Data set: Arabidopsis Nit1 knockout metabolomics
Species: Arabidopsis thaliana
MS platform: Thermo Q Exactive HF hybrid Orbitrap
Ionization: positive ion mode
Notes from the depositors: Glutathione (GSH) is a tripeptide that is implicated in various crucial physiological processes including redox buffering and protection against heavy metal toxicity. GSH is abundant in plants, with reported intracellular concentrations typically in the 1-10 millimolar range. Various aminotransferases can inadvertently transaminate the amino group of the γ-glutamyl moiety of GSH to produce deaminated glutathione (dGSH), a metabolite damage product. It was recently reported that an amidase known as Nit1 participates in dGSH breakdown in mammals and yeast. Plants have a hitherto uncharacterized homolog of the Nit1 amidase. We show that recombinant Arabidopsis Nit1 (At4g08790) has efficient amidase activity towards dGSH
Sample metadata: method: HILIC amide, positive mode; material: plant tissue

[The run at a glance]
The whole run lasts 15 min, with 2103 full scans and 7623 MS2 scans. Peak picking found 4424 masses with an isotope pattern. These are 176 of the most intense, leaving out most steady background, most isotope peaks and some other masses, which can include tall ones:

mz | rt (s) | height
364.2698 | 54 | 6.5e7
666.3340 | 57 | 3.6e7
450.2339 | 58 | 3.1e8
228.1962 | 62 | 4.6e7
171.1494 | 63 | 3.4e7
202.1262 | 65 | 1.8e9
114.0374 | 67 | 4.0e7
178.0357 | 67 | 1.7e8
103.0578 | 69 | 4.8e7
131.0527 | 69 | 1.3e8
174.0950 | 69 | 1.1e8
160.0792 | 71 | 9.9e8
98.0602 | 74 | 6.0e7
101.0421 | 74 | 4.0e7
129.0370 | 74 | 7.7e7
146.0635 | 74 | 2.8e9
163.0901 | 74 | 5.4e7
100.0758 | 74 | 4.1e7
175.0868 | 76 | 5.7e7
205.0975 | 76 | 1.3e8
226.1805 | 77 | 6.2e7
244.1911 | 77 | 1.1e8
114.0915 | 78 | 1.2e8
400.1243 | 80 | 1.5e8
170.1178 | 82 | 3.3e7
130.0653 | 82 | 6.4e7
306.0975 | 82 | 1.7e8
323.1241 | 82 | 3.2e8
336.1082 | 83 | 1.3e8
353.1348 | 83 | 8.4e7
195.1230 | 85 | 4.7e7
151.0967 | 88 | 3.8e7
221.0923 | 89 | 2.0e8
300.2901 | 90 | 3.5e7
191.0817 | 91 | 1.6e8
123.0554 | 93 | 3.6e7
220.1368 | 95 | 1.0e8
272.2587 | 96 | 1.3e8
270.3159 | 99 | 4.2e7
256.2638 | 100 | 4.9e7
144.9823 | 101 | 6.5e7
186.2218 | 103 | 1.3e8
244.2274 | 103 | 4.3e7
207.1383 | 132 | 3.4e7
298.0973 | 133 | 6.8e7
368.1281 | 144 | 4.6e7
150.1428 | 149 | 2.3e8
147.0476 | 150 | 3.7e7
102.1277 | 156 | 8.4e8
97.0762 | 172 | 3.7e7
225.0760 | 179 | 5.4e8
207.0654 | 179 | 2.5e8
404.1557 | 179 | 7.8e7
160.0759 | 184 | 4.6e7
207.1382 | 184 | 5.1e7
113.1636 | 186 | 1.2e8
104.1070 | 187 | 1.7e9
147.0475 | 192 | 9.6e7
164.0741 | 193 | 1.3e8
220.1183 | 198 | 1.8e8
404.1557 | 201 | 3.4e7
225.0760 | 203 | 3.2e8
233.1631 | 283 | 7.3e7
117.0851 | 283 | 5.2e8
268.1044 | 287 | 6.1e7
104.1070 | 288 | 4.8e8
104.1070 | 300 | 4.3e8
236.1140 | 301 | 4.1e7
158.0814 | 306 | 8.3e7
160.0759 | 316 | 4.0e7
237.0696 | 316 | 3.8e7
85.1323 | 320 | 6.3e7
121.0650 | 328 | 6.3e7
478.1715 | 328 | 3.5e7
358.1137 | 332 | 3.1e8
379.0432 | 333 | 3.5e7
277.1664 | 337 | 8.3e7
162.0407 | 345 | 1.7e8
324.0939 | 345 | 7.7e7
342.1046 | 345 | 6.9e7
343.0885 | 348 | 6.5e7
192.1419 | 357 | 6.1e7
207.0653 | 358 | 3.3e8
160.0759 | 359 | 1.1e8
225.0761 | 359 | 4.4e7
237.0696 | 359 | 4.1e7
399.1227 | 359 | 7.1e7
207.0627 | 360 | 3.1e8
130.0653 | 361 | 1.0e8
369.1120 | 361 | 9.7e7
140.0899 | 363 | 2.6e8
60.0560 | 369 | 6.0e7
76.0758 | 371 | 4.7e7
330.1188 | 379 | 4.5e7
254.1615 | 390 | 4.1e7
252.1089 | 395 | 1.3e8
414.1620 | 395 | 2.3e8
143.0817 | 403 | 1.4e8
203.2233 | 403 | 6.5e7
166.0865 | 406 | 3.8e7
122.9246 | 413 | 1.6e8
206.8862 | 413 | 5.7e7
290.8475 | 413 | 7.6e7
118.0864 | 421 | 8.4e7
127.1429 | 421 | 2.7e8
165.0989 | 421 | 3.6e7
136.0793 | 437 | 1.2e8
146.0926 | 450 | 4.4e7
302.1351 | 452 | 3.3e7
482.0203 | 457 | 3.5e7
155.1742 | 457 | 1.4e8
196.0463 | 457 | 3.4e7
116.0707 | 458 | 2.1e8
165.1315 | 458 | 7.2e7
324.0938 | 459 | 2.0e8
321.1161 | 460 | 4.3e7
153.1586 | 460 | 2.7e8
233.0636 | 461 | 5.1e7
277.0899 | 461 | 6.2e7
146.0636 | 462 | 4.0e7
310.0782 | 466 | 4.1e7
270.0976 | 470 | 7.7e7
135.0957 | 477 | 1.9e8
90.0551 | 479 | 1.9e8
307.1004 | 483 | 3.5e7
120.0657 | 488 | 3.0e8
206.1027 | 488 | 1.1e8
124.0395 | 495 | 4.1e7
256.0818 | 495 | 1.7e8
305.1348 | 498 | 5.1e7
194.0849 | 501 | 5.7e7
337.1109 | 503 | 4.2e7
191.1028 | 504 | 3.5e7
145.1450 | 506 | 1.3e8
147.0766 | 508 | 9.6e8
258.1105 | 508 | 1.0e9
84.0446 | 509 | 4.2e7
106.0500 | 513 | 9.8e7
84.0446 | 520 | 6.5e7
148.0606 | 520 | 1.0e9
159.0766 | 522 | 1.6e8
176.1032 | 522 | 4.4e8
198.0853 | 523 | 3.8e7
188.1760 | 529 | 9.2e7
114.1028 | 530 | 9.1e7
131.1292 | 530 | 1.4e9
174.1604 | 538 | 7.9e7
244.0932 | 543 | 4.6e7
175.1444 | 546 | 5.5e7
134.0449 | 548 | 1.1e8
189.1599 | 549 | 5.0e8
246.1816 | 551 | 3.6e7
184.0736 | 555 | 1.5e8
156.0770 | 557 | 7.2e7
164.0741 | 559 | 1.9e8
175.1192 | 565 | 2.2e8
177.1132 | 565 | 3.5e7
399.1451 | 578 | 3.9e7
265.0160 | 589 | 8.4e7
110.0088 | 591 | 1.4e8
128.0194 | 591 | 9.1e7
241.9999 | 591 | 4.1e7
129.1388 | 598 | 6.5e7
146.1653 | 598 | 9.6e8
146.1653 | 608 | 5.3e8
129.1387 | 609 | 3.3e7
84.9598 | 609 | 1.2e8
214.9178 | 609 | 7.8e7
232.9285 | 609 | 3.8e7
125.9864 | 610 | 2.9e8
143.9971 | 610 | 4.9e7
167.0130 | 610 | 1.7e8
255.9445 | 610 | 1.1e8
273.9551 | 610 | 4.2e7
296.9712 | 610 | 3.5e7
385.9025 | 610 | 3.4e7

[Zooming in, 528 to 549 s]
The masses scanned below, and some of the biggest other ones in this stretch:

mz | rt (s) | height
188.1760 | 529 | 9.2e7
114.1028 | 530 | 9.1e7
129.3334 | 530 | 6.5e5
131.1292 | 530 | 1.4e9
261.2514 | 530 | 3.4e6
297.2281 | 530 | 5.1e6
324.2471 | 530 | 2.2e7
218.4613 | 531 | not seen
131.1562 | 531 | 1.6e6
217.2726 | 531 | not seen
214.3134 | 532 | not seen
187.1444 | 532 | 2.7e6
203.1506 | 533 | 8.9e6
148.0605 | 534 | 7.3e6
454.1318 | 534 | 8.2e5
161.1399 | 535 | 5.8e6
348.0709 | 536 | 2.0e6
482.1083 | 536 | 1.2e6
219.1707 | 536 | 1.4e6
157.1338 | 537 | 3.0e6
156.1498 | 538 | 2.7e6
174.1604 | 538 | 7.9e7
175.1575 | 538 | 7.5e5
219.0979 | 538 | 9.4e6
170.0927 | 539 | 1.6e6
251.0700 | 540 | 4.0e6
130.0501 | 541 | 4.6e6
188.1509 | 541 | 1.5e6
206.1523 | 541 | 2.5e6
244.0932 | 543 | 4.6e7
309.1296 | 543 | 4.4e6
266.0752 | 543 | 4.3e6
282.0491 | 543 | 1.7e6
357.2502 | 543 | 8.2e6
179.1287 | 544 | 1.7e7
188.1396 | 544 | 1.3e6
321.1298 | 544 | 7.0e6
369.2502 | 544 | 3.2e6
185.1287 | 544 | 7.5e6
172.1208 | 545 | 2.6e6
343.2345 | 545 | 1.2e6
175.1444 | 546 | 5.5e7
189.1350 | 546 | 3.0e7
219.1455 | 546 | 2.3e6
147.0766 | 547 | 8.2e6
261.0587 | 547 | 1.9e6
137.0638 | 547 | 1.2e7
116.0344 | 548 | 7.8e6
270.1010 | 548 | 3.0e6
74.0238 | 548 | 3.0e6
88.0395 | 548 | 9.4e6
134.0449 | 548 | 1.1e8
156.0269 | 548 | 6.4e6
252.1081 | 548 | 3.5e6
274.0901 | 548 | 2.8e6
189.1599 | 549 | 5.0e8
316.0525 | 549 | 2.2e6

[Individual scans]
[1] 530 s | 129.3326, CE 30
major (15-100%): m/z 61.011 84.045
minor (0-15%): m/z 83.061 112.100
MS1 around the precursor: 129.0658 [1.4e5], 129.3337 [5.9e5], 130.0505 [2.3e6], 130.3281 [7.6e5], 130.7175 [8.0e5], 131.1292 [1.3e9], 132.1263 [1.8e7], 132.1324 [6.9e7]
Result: Formula: undetermined. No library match.

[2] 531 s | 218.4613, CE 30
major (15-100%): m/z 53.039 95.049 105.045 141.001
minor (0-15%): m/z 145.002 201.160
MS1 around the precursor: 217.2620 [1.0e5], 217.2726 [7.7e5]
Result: Formula: undetermined. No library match.

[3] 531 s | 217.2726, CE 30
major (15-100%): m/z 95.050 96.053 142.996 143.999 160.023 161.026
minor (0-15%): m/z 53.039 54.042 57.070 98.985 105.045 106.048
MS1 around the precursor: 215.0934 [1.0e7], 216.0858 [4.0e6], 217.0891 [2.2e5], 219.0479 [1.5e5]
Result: Formula: undetermined. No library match.

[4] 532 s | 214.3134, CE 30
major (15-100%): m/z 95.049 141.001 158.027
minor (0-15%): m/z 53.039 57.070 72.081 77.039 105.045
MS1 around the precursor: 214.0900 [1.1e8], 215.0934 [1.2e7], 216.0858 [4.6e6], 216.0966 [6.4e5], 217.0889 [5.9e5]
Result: Formula: undetermined. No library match.

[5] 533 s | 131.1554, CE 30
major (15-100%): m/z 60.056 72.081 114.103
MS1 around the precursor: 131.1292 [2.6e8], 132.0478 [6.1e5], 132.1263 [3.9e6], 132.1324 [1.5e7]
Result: Losses from the precursor: C3H9N to 72.081. By mass alone: 72.081 C4H10N+. Formula: undetermined. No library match. The spectrum may be mixed.

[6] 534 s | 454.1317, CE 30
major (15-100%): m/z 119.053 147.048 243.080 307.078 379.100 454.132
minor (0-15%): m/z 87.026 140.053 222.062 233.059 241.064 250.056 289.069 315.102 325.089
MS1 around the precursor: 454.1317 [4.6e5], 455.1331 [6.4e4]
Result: Losses from the precursor: C2H5NO2 to 379.100, C5H7NO3 to 325.089. Ranked ion formulas (unconfirmed): C16H28N3O8S2+, score 0.21. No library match.

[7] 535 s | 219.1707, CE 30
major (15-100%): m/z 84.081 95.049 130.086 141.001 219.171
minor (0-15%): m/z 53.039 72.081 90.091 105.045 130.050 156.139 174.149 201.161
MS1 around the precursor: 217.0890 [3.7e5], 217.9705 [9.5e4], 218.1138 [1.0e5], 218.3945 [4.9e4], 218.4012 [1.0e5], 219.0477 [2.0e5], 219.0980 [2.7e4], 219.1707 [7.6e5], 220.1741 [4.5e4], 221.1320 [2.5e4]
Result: Likely formula C10H22N2O3 ([M+H]+, ion C10H23N2O3+). Confidence 0.99. Class: Carboxylic acids and derivatives.
Ranked candidates for C10H22N2O3 [M+H]+:
  5% CCC(O)CNCCCCC(N)C(=O)O (in silico)
  4% CC(O)C(C)NCCCCC(N)C(=O)O (in silico)
  3% NC(CCCCNCCCCO)C(=O)O (in silico)
  88% other
Peaks:
  53.039: C4H5+
  72.081: C4H10N+
  84.081: C5H10N+
  90.091: C4H12NO+
  95.049: C6H7O+
  130.086: C6H12NO2+ (loss of C4H11NO)
  156.139: C9H18NO+ (loss of CH5NO2)
  174.149: C9H20NO2+ (loss of CH3NO)
  201.161: C10H21N2O2+ (loss of H2O)
  219.171: C10H23N2O3+ (precursor)

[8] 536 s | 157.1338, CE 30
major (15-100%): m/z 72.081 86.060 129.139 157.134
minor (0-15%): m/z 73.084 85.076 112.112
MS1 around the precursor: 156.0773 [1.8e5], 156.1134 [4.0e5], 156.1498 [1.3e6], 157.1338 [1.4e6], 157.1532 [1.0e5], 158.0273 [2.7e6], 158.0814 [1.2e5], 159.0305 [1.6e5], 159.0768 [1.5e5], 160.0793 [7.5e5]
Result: Composition C8H17N2O+; not identified further. Confidence 1.00.
Peaks:
  72.081: C4H10N+ (loss of C4H7NO)
  85.076: C4H9N2+ (loss of C4H8O)
  86.060: C4H8NO+ (loss of C4H9N)
  112.112: C7H14N+ (loss of CH3NO)
  129.139: C7H17N2+ (loss of CO)
  157.134: C8H17N2O+ (precursor)

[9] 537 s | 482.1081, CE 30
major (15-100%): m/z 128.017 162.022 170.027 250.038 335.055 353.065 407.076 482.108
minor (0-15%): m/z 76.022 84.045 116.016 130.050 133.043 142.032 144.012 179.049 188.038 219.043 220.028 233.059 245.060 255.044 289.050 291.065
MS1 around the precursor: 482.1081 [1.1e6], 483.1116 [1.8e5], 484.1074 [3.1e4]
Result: Likely formula C16H23N3O12S ([M+H]+, ion C16H24N3O12S+). Confidence 0.99.
Peaks:
  76.022: C2H6NS+
  84.045: C4H6NO+
  116.016: C4H6NOS+
  128.017: C5H6NOS+
  130.050: C5H8NO3+
  142.032: C6H8NOS+
  162.022: C5H8NO3S+
  170.027: C7H8NO2S+
  245.060: C9H13N2O4S+
  250.038: C8H12NO6S+
  255.044: C10H11N2O4S+
  291.065: C10H15N2O6S+
  335.055: C11H15N2O8S+
  353.065: C11H17N2O9S+
  407.076: C14H19N2O10S+ (loss of C2H5NO2)
  482.108: C16H24N3O12S+ (precursor)

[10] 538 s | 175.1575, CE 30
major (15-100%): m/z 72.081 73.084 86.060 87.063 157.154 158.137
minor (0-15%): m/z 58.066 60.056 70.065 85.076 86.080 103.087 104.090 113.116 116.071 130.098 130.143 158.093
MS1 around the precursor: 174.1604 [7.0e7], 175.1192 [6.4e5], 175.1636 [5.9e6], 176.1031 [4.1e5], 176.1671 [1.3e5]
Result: By mass alone: 72.081 C4H10N+, 70.065 C4H8N+, 58.066 C3H8N+. Formula: undetermined. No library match. The spectrum may be mixed.

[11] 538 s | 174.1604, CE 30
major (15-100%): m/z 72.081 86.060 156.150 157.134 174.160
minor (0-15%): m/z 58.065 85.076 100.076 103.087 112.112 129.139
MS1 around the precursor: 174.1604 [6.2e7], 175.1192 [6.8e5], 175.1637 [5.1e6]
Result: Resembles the [M+H]+ spectrum of 3-hydroxypropionyl spermidine (NCCCNCCCCNC(=O)CCO, m/z 218.1863); the precursor differs by -C2H4O. Ion C8H20N3O+, neutral C8H19N3O. The formula is firmer than the structure.
Peaks:
  58.065: C3H8N+
  72.081: C4H10N+
  86.060: C4H8NO+ (loss of C4H12N2)
  100.076: C5H10NO+ (loss of C3H10N2)
  103.087: C4H11N2O+ (loss of C4H9N)
  112.112: C7H14N+ (loss of CH6N2O)
  129.139: C7H17N2+ (loss of CH3NO)
  156.150: C8H18N3+ (loss of H2O)
  157.134: C8H17N2O+ (loss of NH3)
  174.160: C8H20N3O+ (precursor)

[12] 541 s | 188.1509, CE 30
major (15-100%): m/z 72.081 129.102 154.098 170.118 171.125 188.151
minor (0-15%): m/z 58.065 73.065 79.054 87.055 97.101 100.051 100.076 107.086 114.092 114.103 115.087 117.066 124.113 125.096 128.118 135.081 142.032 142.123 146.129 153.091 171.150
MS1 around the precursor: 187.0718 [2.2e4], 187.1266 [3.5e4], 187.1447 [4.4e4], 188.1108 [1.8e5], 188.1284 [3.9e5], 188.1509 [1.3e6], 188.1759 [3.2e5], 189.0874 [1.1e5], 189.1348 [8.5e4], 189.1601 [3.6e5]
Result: Likely formula C7H17N5O ([M+H]+, ion C7H18N5O+). Confidence 0.99. Class: Carboxylic acids and derivatives.
Ranked candidates for C7H17N5O [M+H]+:
  7% N=C(N)NCCCCNC(=O)CN (in silico)
  5% N=C(N)NCC(=O)NCCCCN (in silico)
  88% other
Peaks:
  58.065: C3H8N+
  72.081: C4H10N+
  73.065: C4H9O+
  87.055: C3H7N2O+
  100.051: C3H6N3O+ (loss of C4H12N2)
  100.076: C5H10NO+ (loss of C2H8N4)
  114.103: C5H12N3+ (loss of C2H6N2O)
  128.118: C6H14N3+ (loss of CH4N2O)
  129.102: C6H13N2O+ (loss of CH5N3)
  146.129: C6H16N3O+ (loss of CH2N2)
  171.125: C7H15N4O+ (loss of NH3)
  188.151: C7H18N5O+ (precursor)

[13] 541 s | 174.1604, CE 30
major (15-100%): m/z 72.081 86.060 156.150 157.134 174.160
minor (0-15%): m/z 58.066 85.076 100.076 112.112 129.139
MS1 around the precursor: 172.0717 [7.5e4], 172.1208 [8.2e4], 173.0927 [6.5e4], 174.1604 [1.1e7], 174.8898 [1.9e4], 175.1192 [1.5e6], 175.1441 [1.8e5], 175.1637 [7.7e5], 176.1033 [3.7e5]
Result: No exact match. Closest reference: 3-hydroxypropionyl spermidine, NCCCNCCCCNC(=O)CCO ([M+H]+ 218.1863), shifted by -44.0262 (-C2H4O). So [M+H]+ of C8H19N3O. Treat the relationship as a lead only.
Peaks:
  58.066: C3H8N+
  72.081: C4H10N+
  86.060: C4H8NO+ (loss of C4H12N2)
  100.076: C5H10NO+ (loss of C3H10N2)
  112.112: C7H14N+ (loss of CH6N2O)
  129.139: C7H17N2+ (loss of CH3NO)
  156.150: C8H18N3+ (loss of H2O)
  157.134: C8H17N2O+ (loss of NH3)
  174.160: C8H20N3O+ (precursor)

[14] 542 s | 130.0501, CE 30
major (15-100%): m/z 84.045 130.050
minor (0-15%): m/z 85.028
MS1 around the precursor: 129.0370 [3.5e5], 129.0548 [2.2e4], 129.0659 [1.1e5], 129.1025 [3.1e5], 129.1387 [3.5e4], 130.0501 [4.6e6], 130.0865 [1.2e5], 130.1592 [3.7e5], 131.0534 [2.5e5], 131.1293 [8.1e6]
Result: Composition C5H8NO3+; not identified further. May be an in-source fragment. Confidence 1.00.
Peaks:
  84.045: C4H6NO+ (loss of CH2O2)
  130.050: C5H8NO3+ (precursor)

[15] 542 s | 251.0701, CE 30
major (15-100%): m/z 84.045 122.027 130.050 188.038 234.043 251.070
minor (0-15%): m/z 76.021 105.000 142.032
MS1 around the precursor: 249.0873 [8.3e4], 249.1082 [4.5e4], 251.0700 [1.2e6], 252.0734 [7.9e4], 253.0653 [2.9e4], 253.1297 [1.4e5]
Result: Neutral formula C8H14N2O5S ([M+H]+); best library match gamma-Glutamylcysteine, SMILES NC(CCC(=O)NC(CS)C(=O)O)C(=O)O.
Peaks:
  76.021: C2H6NS+
  84.045: C4H6NO+
  105.000: C3H5O2S+
  122.027: C3H8NO2S+
  130.050: C5H8NO3+ (*C(=O)CCC(N)C(=O)O)
  142.032: C6H8NOS+
  188.038: C7H10NO3S+ (loss of CH5NO2)
  234.043: C8H12NO5S+ (loss of NH3)
  251.070: C8H15N2O5S+ (precursor)

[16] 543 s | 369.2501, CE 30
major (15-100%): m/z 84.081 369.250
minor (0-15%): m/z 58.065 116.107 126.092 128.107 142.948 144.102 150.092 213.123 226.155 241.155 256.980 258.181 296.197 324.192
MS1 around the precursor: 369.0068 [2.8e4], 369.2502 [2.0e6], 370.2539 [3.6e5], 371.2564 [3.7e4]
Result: Ion formula probably C18H33N4O4+. Confidence 0.81.
Peaks:
  58.065: C3H8N+
  84.081: C5H10N+
  116.107: C6H14NO+
  126.092: C7H12NO+
  128.107: C7H14NO+
  144.102: C7H14NO2+
  241.155: C12H21N2O3+
  258.181: C12H24N3O3+
  296.197: C15H26N3O3+ (loss of C3H7NO)
  324.192: C16H26N3O4+ (loss of C2H7N)
  369.250: C18H33N4O4+ (precursor)

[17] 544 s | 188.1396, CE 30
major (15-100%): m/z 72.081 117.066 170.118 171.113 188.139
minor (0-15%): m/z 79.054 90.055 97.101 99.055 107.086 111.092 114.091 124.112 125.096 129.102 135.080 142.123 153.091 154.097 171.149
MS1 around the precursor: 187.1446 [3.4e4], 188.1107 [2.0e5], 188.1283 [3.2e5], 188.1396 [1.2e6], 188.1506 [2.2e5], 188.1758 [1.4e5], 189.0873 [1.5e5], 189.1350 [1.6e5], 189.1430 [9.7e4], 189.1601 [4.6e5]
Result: Likely formula C8H17N3O2 ([M+H]+, ion C8H18N3O2+). Confidence 0.90. Class: Carboxylic acids and derivatives.
Peaks:
  72.081: C4H10N+
  79.054: C6H7+
  90.055: C3H8NO2+ (loss of C5H10N2)
  97.101: C7H13+ (loss of CH5N3O2)
  99.055: C4H7N2O+ (loss of C4H11NO)
  111.092: C6H11N2+ (loss of C2H7NO2)
  117.066: C4H9N2O2+ (loss of C4H9N)
  171.113: C8H15N2O2+ (loss of NH3)
  188.139: C8H18N3O2+ (precursor)

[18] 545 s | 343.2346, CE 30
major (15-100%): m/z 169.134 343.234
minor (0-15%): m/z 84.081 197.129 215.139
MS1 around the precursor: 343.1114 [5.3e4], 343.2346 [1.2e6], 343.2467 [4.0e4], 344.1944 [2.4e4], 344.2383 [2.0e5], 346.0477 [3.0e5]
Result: Likely formula C16H30N4O4 ([M+H]+, ion C16H31N4O4+). Confidence 0.76.
Peaks:
  84.081: C5H10N+
  169.134: C9H17N2O+
  197.129: C10H17N2O2+
  215.139: C10H19N2O3+
  343.234: C16H31N4O4+ (precursor)

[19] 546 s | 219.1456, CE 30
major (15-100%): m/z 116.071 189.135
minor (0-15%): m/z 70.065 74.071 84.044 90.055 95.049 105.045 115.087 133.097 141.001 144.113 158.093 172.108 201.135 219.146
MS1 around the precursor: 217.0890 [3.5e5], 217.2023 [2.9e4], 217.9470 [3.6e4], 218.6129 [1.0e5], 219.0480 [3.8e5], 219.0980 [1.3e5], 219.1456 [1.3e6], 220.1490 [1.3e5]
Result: Likely formula C8H18N4O3 ([M+H]+, ion C8H19N4O3+). Confidence 0.99. Class: Carboxylic acids and derivatives.
Peaks:
  70.065: C4H8N+
  90.055: C3H8NO2+
  95.049: C6H7O+
  115.087: C5H11N2O+
  116.071: C5H10NO2+
  133.097: C5H13N2O2+ (loss of C3H6N2O)
  144.113: C6H14N3O+ (loss of C2H5NO2)
  158.093: C6H12N3O2+ (loss of C2H7NO)
  172.108: C7H14N3O2+ (loss of CH5NO)
  189.135: C7H17N4O2+ (loss of CH2O)
  201.135: C8H17N4O2+ (loss of H2O)
  219.146: C8H19N4O3+ (precursor)

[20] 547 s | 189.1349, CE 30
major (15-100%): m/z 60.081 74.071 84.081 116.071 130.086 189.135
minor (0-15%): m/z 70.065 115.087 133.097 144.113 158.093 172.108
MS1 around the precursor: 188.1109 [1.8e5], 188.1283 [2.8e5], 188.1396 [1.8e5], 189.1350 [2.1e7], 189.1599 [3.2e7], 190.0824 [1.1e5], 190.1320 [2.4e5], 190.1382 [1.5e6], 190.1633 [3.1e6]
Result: Composition C7H17N4O2+; not identified further. Confidence 1.00.
Peaks:
  60.081: C3H10N+
  70.065: C4H8N+
  84.081: C5H10N+
  116.071: C5H10NO2+ (loss of C2H7N3)
  130.086: C6H12NO2+ (loss of CH5N3)
  144.113: C6H14N3O+ (loss of CH3NO)
  158.093: C6H12N3O2+ (loss of CH5N)
  172.108: C7H14N3O2+ (loss of NH3)
  189.135: C7H17N4O2+ (precursor)

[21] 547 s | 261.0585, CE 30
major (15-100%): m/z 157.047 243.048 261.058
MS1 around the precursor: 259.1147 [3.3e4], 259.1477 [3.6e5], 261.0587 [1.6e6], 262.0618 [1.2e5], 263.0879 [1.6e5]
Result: Likely formula C8H14O8 ([M+Na]+, ion C8H14NaO8+). Confidence 1.00.
Ranked candidates for C8H14O8 [M+Na]+:
  29% 3-Deoxy-manno-oct-2-ulosonic acid, O=C(O)C1(O)CC(O)C(O)C(C(O)CO)O1
  4% O=C(O)C1(O)CC(O)C(C(O)C(O)CO)O1
  3% CC(O)C(O)C(O)C(O)C(O)C(=O)C(=O)O (in silico)
  64% other
Peaks:
  157.047: C5H10NaO4+
  243.048: C8H12NaO7+ (loss of H2O)
  261.058: C8H14NaO8+ (precursor)

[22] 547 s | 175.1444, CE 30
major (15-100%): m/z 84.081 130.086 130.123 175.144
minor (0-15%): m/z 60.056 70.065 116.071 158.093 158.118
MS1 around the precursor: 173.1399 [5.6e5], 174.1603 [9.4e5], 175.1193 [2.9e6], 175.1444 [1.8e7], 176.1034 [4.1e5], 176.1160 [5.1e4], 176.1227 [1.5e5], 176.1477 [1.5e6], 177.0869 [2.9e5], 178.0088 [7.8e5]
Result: Likely formula C8H18N2O2 ([M+H]+, ion C8H19N2O2+). Confidence 0.80. Class: Carboxylic acids and derivatives.
Ranked candidates for C8H18N2O2 [M+H]+:
  38% N6,N6-Dimethyllysine, CN(C)CCCCC(N)C(=O)O
  5% 2-amino-6-(ethylamino)hexanoic acid, CCNCCCCC(N)C(=O)O
  57% other
Peaks:
  70.065: C4H8N+
  84.081: C5H10N+ (loss of C3H9NO2)
  116.071: C5H10NO2+ (loss of C3H9N)
  130.086: C6H12NO2+ (loss of C2H7N)
  130.123: C7H16NO+ (loss of CH3NO)
  158.118: C8H16NO2+ (loss of NH3)
  175.144: C8H19N2O2+ (precursor)

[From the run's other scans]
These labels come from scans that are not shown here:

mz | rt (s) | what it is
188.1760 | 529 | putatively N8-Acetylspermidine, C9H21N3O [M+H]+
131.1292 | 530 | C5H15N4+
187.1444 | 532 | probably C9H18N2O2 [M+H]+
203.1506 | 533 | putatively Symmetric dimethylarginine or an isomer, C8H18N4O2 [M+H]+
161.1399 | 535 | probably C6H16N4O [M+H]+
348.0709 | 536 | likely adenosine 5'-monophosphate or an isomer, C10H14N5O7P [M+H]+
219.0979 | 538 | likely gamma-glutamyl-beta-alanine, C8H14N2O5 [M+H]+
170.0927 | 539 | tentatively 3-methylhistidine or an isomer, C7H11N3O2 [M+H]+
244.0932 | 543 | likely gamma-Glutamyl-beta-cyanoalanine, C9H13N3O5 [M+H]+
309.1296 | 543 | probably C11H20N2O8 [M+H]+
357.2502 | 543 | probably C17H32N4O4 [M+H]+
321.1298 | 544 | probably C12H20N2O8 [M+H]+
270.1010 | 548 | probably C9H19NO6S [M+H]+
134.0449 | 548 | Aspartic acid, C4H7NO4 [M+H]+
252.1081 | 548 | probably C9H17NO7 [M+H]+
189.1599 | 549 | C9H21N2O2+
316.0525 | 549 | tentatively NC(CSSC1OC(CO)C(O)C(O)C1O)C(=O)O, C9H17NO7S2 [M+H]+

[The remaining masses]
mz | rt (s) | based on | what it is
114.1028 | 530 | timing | probably [M+H-NH3]+ of the molecule that gives 131.1292 (C5H14N4)
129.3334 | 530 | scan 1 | not assigned
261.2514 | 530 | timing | probably [2M+H]+ of the molecule that gives 131.1292 (C5H14N4)
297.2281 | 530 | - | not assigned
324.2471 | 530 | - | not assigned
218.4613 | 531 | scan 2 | not assigned
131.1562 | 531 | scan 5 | not assigned
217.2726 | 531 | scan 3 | not assigned
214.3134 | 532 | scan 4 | not assigned
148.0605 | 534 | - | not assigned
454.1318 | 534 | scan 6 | not assigned
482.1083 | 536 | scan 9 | probably C16H23N3O12S [M+H]+
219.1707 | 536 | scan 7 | probably C10H22N2O3 [M+H]+
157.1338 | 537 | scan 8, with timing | probably [M+H-NH3]+ of the molecule that gives 174.1604 (C8H19N3O)
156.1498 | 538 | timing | probably [M+H-H2O]+ of the molecule that gives 174.1604 (C8H19N3O)
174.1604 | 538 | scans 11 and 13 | probably C8H19N3O [M+H]+
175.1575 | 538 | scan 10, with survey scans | probably an isotope peak of 174.1604
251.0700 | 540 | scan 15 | putatively gamma-Glutamylcysteine, C8H14N2O5S [M+H]+
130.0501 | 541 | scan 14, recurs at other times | C5H8NO3+ (perhaps background, or a peak's tail)
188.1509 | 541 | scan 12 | probably C7H17N5O [M+H]+
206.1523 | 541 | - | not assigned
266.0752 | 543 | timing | probably [M+Na]+ of the molecule that gives 244.0932 (likely gamma-Glutamyl-beta-cyanoalanine)
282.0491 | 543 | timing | probably [M+K]+ of the molecule that gives 244.0932 (likely gamma-Glutamyl-beta-cyanoalanine)
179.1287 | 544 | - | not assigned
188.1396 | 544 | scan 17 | probably C8H17N3O2 [M+H]+
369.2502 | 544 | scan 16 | tentatively C18H33N4O4+
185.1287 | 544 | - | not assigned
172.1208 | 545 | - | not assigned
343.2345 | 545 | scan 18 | probably C16H30N4O4 [M+H]+
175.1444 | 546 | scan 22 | probably C8H18N2O2 [M+H]+
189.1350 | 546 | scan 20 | C7H17N4O2+
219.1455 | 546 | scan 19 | probably C8H18N4O3 [M+H]+
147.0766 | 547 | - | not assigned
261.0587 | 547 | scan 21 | probably C8H14O8 [M+Na]+
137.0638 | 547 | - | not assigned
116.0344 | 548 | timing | probably [M+H-H2O]+ of the molecule that gives 134.0449 (Aspartic acid)
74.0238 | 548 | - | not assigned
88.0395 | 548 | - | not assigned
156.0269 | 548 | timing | probably [M+Na]+ of the molecule that gives 134.0449 (Aspartic acid)
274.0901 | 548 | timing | probably [M+Na]+ of the molecule that gives 252.1081 (C9H17NO7)

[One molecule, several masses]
- At 530 s, 3 masses probably come from one molecule, C5H14N4: 131.1292 [M+H]+, 261.2514 [2M+H]+ and 114.1028 [M+H-NH3]+.
- At 538 s, 3 masses probably come from one molecule, C8H19N3O: 174.1604 [M+H]+, 156.1498 [M+H-H2O]+ and 157.1338 [M+H-NH3]+.
- At 543 s, 3 masses probably come from one molecule, likely gamma-Glutamyl-beta-cyanoalanine (C9H13N3O5): 244.0932 [M+H]+, 266.0752 [M+Na]+ and 282.0491 [M+K]+.
- At 548 s, 3 masses probably come from one molecule, Aspartic acid (C4H7NO4): 134.0449 [M+H]+, 156.0269 [M+Na]+ and 116.0344 [M+H-H2O]+.
- At 548 s, 2 masses probably come from one molecule, C9H17NO7: 252.1081 [M+H]+ and 274.0901 [M+Na]+.